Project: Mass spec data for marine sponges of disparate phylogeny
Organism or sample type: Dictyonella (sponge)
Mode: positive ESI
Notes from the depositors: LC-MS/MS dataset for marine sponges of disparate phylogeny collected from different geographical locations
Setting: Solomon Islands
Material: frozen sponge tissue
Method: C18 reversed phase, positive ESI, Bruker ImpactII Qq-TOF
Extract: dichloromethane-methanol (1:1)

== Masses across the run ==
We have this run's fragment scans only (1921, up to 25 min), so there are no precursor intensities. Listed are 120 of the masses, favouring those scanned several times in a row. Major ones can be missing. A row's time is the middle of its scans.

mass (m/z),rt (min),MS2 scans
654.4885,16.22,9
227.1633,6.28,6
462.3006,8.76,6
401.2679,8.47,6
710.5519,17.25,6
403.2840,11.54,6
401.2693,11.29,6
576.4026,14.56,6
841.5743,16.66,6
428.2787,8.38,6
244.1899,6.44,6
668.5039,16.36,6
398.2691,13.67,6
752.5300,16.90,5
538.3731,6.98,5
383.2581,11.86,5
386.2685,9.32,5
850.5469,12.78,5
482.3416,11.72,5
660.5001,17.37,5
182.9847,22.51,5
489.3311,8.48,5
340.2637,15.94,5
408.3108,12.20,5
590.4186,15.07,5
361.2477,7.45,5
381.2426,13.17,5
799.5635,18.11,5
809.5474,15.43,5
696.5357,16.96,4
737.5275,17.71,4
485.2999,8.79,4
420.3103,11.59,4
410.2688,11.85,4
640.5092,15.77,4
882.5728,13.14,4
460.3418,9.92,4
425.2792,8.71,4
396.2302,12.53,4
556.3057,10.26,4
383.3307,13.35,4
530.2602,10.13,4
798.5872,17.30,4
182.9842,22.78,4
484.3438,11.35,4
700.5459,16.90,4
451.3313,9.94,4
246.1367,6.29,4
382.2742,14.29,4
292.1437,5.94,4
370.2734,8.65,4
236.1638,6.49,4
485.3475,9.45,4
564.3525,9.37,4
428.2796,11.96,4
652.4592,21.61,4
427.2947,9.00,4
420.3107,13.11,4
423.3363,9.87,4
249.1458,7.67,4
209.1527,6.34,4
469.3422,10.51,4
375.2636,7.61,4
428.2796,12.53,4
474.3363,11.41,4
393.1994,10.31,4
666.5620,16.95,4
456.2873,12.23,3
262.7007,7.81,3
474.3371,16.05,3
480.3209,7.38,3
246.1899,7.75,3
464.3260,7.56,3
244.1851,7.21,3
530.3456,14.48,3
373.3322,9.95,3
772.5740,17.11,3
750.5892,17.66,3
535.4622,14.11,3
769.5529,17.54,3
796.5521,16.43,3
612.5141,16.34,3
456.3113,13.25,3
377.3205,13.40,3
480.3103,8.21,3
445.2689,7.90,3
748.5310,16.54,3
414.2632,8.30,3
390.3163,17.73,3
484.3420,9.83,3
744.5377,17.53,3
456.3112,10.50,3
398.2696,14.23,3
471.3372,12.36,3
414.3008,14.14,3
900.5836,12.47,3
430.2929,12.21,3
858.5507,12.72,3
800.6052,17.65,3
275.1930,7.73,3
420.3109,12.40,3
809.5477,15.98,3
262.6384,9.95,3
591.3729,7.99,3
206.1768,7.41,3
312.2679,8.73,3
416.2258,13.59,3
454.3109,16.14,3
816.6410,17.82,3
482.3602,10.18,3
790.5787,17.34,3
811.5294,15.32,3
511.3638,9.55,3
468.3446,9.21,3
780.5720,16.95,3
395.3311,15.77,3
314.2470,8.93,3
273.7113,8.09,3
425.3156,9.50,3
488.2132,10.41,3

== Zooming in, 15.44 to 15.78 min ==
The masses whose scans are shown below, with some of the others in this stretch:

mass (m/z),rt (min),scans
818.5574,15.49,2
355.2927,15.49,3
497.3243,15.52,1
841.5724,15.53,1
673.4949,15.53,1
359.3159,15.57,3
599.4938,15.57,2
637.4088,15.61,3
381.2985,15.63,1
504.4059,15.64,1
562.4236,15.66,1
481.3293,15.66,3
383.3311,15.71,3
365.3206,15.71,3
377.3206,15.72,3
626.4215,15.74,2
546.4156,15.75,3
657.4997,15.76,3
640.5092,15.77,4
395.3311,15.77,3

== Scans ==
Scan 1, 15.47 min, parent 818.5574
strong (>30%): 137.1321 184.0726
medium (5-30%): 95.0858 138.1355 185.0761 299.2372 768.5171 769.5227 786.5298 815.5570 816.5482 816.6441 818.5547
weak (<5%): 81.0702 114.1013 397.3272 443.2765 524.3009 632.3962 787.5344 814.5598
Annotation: Fragments with one fitting formula: 95.0858 C7H11+.

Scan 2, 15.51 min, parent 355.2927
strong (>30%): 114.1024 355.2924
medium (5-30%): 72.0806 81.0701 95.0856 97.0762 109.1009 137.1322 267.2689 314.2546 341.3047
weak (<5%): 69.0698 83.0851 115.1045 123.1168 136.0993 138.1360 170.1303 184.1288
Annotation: Fragments with one fitting formula: 109.1009 C8H13+, 97.0762 C5H9N2+, 95.0856 C7H11+, 81.0701 C6H9+, 72.0806 C4H10N+.

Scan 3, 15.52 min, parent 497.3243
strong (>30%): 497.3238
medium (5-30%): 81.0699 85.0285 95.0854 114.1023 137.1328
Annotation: Tentative composition C29H46NaO5+. This ion alone may not settle the call. Estimated probability 0.64.
Peak formulas, by exact mass:
  m/z 497.3238 C29H46NaO5+ precursor
  m/z 95.0854 C7H11+
  m/z 85.0285 C4H5O2+
  m/z 81.0699 C6H9+

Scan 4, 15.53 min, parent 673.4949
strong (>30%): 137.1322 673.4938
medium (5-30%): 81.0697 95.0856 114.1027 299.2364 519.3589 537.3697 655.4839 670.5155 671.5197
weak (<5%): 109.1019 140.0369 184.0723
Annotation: Losses from the precursor: H2O to 655.4839. Fragments with one fitting formula: 109.1019 C8H13+, 95.0856 C7H11+, 81.0697 C6H9+.

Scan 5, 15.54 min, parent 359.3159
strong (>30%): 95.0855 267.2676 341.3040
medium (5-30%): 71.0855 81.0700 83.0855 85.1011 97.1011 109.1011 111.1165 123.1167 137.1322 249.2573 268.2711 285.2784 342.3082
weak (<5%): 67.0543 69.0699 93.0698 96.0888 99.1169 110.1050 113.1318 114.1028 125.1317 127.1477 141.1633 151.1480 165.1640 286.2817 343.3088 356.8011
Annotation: [M+H]+ of C21H42O4. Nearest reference: MG 18:0; the fit is partial.
Peak formulas, by exact mass:
  m/z 341.3040 C21H41O3+ (loss of H2O)
  m/z 285.2784 C18H37O2+ (loss of C3H6O2)
  m/z 267.2676 C18H35O+ (loss of C3H8O3)
  m/z 249.2573 C18H33+
  m/z 165.1640 C12H21+
  m/z 151.1480 C11H19+
  m/z 125.1317 C9H17+
  m/z 111.1165 C8H15+
  m/z 109.1011 C8H13+
  m/z 99.1169 C7H15+
  m/z 97.1011 C7H13+
  m/z 95.0855 C7H11+
  m/z 85.1011 C6H13+
  m/z 83.0855 C6H11+
  m/z 81.0700 C6H9+
  m/z 71.0855 C5H11+
  m/z 69.0699 C5H9+
  m/z 67.0543 C5H7+

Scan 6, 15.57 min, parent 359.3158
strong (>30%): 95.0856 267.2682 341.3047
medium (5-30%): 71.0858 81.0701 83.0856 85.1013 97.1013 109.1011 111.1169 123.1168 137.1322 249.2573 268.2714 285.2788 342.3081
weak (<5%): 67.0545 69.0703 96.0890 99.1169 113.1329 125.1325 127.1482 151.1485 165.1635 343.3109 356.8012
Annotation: C21H42O4, [M+H]+: MG 18:0 or an isomer (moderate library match).
Peak formulas, by exact mass:
  m/z 341.3047 C21H41O3+ (loss of H2O)
  m/z 285.2788 C18H37O2+ (loss of C3H6O2)
  m/z 267.2682 C18H35O+ (loss of C3H8O3)
  m/z 249.2573 C18H33+
  m/z 165.1635 C12H21+
  m/z 151.1485 C11H19+
  m/z 125.1325 C9H17+
  m/z 111.1169 C8H15+
  m/z 109.1011 C8H13+
  m/z 99.1169 C7H15+
  m/z 97.1013 C7H13+
  m/z 95.0856 C7H11+
  m/z 85.1013 C6H13+
  m/z 83.0856 C6H11+
  m/z 81.0701 C6H9+
  m/z 71.0858 C5H11+
  m/z 69.0703 C5H9+
  m/z 67.0545 C5H7+

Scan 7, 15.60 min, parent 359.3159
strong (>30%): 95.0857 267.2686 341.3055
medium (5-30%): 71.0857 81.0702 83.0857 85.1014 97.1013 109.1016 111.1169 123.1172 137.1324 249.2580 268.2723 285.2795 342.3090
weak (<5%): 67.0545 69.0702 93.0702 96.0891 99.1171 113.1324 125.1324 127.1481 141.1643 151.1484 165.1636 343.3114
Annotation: C21H42O4, [M+H]+: MG 18:0 or an isomer (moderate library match). Branching and the place of the chain on the backbone are not determined.
Peak formulas, by exact mass:
  m/z 341.3055 C21H41O3+ (loss of H2O)
  m/z 285.2795 C18H37O2+ (loss of C3H6O2)
  m/z 267.2686 C18H35O+ (loss of C3H8O3)
  m/z 249.2580 C18H33+
  m/z 165.1636 C12H21+
  m/z 151.1484 C11H19+
  m/z 125.1324 C9H17+
  m/z 111.1169 C8H15+
  m/z 109.1016 C8H13+
  m/z 99.1171 C7H15+
  m/z 97.1013 C7H13+
  m/z 95.0857 C7H11+
  m/z 85.1014 C6H13+
  m/z 83.0857 C6H11+
  m/z 81.0702 C6H9+
  m/z 71.0857 C5H11+
  m/z 69.0702 C5H9+
  m/z 67.0545 C5H7+

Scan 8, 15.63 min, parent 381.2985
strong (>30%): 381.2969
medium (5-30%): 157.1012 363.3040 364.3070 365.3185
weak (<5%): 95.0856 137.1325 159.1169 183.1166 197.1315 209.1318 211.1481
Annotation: Elutes with scan 5, and the two masses fit one molecule, C21H42O4, as [M+H]+ there and [M+Na]+ here. So this ion is probably C21H42NaO4+.

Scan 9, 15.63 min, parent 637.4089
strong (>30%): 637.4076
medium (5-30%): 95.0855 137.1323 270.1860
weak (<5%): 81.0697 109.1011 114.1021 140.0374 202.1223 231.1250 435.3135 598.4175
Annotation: Fragments with one fitting formula: 109.1011 C8H13+, 95.0855 C7H11+, 81.0697 C6H9+.

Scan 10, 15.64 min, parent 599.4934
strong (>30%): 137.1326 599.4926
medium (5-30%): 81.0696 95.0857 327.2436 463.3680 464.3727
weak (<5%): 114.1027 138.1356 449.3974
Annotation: Fragments with one fitting formula: 95.0857 C7H11+, 81.0696 C6H9+.

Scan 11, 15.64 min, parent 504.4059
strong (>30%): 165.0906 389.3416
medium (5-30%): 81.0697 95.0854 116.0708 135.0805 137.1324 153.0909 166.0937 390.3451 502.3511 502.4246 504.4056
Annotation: Tentative composition C31H54NO4+. A better scan would help confirm this. Estimated probability 0.71.
Peak formulas, by exact mass:
  m/z 504.4056 C31H54NO4+ precursor
  m/z 389.3416 C26H45O2+
  m/z 165.0906 C10H13O2+
  m/z 153.0909 C9H13O2+
  m/z 135.0805 C9H11O+
  m/z 95.0854 C7H11+
  m/z 81.0697 C6H9+

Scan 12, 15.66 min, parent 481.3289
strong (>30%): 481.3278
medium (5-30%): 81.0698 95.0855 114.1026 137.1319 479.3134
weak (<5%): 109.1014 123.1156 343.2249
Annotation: Fragments with one fitting formula: 109.1014 C8H13+, 95.0855 C7H11+, 81.0698 C6H9+. Tentative formulas, best first: C31H45O4+ 0.33.

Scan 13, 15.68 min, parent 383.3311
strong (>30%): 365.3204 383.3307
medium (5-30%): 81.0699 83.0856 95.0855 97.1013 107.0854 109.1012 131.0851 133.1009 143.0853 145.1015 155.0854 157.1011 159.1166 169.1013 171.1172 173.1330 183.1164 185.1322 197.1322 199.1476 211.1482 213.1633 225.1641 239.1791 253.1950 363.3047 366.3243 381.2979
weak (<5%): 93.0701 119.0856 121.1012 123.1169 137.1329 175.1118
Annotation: Composition C27H43O+; not identified further. Estimated probability 1.00.
Peak formulas, by exact mass:
  m/z 383.3307 C27H43O+ precursor
  m/z 365.3204 C27H41+ (loss of H2O)
  m/z 253.1950 C19H25+
  m/z 239.1791 C18H23+
  m/z 225.1641 C17H21+
  m/z 213.1633 C16H21+
  m/z 211.1482 C16H19+
  m/z 199.1476 C15H19+
  m/z 197.1322 C15H17+
  m/z 185.1322 C14H17+
  m/z 183.1164 C14H15+
  m/z 175.1118 C12H15O+
  m/z 173.1330 C13H17+
  m/z 171.1172 C13H15+
  m/z 169.1013 C13H13+
  m/z 159.1166 C12H15+
  m/z 157.1011 C12H13+
  m/z 155.0854 C12H11+
  m/z 145.1015 C11H13+
  m/z 143.0853 C11H11+
  m/z 133.1009 C10H13+
  m/z 131.0851 C10H11+
  m/z 119.0856 C9H11+
  m/z 109.1012 C8H13+
  m/z 107.0854 C8H11+
  m/z 97.1013 C7H13+
  m/z 95.0855 C7H11+
  m/z 93.0701 C7H9+
  m/z 83.0856 C6H11+
  m/z 81.0699 C6H9+
Possible structures (probability):
  CC(C)CCCC(C)C1CC=C2C3=C(CCC21C)C1(C)CCC(O)CC1=CC3 as [M+H]+ (8%)
  CC(C)CCCC(C)C1CCC2C3C(O)C=C4CC(O)CCC4(C)C3CC(O)C12C as [M+H-2H2O]+ (6%)
  other (86%)

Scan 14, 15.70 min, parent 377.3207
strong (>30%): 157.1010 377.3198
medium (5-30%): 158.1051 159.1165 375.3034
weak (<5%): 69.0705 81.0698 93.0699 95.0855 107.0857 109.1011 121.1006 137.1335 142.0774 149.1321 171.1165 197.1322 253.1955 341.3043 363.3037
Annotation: Composition C28H41+; not identified further. Estimated probability 0.92.
Peak formulas, by exact mass:
  m/z 377.3198 C28H41+ precursor
  m/z 363.3037 C27H39+ (loss of CH2)
  m/z 253.1955 C19H25+
  m/z 197.1322 C15H17+
  m/z 171.1165 C13H15+
  m/z 159.1165 C12H15+
  m/z 157.1010 C12H13+
  m/z 149.1321 C11H17+
  m/z 109.1011 C8H13+
  m/z 107.0857 C8H11+
  m/z 95.0855 C7H11+
  m/z 93.0699 C7H9+
  m/z 81.0698 C6H9+
  m/z 69.0705 C5H9+

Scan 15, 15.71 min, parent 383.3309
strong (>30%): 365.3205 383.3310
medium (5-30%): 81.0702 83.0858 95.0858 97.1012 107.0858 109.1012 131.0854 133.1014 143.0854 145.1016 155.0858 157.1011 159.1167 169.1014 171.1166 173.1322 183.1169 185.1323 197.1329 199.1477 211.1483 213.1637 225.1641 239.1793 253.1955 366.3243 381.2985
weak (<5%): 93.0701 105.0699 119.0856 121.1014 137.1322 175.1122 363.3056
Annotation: Composition C27H43O+; not identified further. Estimated probability 1.00.
Peak formulas, by exact mass:
  m/z 383.3310 C27H43O+ precursor
  m/z 365.3205 C27H41+ (loss of H2O)
  m/z 253.1955 C19H25+
  m/z 239.1793 C18H23+
  m/z 225.1641 C17H21+
  m/z 213.1637 C16H21+
  m/z 211.1483 C16H19+
  m/z 199.1477 C15H19+
  m/z 197.1329 C15H17+
  m/z 185.1323 C14H17+
  m/z 183.1169 C14H15+
  m/z 175.1122 C12H15O+
  m/z 173.1322 C13H17+
  m/z 171.1166 C13H15+
  m/z 169.1014 C13H13+
  m/z 159.1167 C12H15+
  m/z 157.1011 C12H13+
  m/z 155.0858 C12H11+
  m/z 145.1016 C11H13+
  m/z 143.0854 C11H11+
  m/z 133.1014 C10H13+
  m/z 131.0854 C10H11+
  m/z 119.0856 C9H11+
  m/z 109.1012 C8H13+
  m/z 107.0858 C8H11+
  m/z 105.0699 C8H9+
  m/z 97.1012 C7H13+
  m/z 95.0858 C7H11+
  m/z 93.0701 C7H9+
  m/z 83.0858 C6H11+
  m/z 81.0702 C6H9+
Possible structures (probability):
  CC(C)CCCC(C)C1CC=C2C3=C(CCC21C)C1(C)CCC(O)CC1=CC3 as [M+H]+ (8%)
  CC(C)CCCC(C)C1CCC2C3C(O)C=C4CC(O)CCC4(C)C3CC(O)C12C as [M+H-2H2O]+ (6%)
  other (86%)

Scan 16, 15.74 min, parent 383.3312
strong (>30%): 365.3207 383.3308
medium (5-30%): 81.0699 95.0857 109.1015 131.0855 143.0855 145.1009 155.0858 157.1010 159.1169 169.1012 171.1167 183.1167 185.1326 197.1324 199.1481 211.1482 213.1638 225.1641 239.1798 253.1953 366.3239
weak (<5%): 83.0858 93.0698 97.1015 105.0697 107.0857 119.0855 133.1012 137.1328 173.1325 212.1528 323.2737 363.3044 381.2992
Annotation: Composition C27H43O+; not identified further. Estimated probability 1.00. Class: Steroids and steroid derivatives.
Peak formulas, by exact mass:
  m/z 383.3308 C27H43O+ precursor
  m/z 365.3207 C27H41+ (loss of H2O)
  m/z 323.2737 C24H35+ (loss of C3H8O)
  m/z 253.1953 C19H25+
  m/z 239.1798 C18H23+
  m/z 225.1641 C17H21+
  m/z 213.1638 C16H21+
  m/z 211.1482 C16H19+
  m/z 199.1481 C15H19+
  m/z 197.1324 C15H17+
  m/z 185.1326 C14H17+
  m/z 183.1167 C14H15+
  m/z 173.1325 C13H17+
  m/z 171.1167 C13H15+
  m/z 169.1012 C13H13+
  m/z 159.1169 C12H15+
  m/z 157.1010 C12H13+
  m/z 155.0858 C12H11+
  m/z 145.1009 C11H13+
  m/z 143.0855 C11H11+
  m/z 133.1012 C10H13+
  m/z 131.0855 C10H11+
  m/z 119.0855 C9H11+
  m/z 109.1015 C8H13+
  m/z 107.0857 C8H11+
  m/z 105.0697 C8H9+
  m/z 97.1015 C7H13+
  m/z 95.0857 C7H11+
  m/z 93.0698 C7H9+
  m/z 83.0858 C6H11+
  m/z 81.0699 C6H9+
Possible structures (probability):
  CC(C)CCCC(C)C1CC=C2C3=C(CCC21C)C1(C)CCC(O)CC1=CC3 as [M+H]+ (8%)
  CC(C)CCCC(C)C1CCC2C3C(O)C=C4CC(O)CCC4(C)C3CC(O)C12C as [M+H-2H2O]+ (6%)
  other (86%)

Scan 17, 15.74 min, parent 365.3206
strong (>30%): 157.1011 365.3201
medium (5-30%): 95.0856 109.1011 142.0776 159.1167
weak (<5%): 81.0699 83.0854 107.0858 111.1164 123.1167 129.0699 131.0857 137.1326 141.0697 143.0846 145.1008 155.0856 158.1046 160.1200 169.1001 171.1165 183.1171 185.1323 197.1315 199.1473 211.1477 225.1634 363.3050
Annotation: Tentative composition C27H41+. Estimated probability 0.78.
Peak formulas, by exact mass:
  m/z 365.3201 C27H41+ precursor
  m/z 211.1477 C16H19+
  m/z 197.1315 C15H17+
  m/z 183.1171 C14H15+
  m/z 171.1165 C13H15+
  m/z 159.1167 C12H15+
  m/z 157.1011 C12H13+
  m/z 155.0856 C12H11+
  m/z 109.1011 C8H13+
  m/z 95.0856 C7H11+
  m/z 81.0699 C6H9+

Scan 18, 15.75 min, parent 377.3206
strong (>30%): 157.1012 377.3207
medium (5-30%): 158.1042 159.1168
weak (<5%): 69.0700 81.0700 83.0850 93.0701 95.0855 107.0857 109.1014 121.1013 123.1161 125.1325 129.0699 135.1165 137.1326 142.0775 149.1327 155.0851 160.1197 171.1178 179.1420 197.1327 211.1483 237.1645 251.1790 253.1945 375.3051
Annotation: Composition C28H41+; not identified further. Estimated probability 0.92.
Peak formulas, by exact mass:
  m/z 377.3207 C28H41+ precursor
  m/z 253.1945 C19H25+
  m/z 251.1790 C19H23+
  m/z 237.1645 C18H21+
  m/z 211.1483 C16H19+
  m/z 197.1327 C15H17+
  m/z 171.1178 C13H15+
  m/z 159.1168 C12H15+
  m/z 157.1012 C12H13+
  m/z 155.0851 C12H11+
  m/z 149.1327 C11H17+
  m/z 129.0699 C10H9+
  m/z 125.1325 C9H17+
  m/z 109.1014 C8H13+
  m/z 107.0857 C8H11+
  m/z 95.0855 C7H11+
  m/z 93.0701 C7H9+
  m/z 83.0850 C6H11+
  m/z 81.0700 C6H9+
  m/z 69.0700 C5H9+

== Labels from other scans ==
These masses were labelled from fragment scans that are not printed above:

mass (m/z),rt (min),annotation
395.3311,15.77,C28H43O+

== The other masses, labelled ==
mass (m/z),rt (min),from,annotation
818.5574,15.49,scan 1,not assigned
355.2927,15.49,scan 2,not assigned
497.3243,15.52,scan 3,tentatively C29H46NaO5+
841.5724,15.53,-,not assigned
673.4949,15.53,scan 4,not assigned
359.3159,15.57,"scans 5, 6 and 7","tentatively MG 18:0 or an isomer, C21H42O4 [M+H]+"
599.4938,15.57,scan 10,not assigned
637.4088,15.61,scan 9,not assigned
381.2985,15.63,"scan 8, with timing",probably [M+Na]+ of the molecule that gives 359.3159 (tentatively MG 18:0 or an isomer)
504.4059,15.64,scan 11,tentatively C31H54NO4+
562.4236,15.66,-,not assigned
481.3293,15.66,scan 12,not assigned
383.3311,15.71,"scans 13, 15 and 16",C27H43O+
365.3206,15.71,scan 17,tentatively C27H41+
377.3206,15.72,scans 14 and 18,C28H41+
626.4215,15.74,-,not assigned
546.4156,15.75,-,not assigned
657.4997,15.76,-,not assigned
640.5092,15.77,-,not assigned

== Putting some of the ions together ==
- At 15.57 min, 2 masses probably come from one molecule, tentatively MG 18:0 or an isomer (C21H42O4): 359.3159 [M+H]+ and 381.2985 [M+Na]+.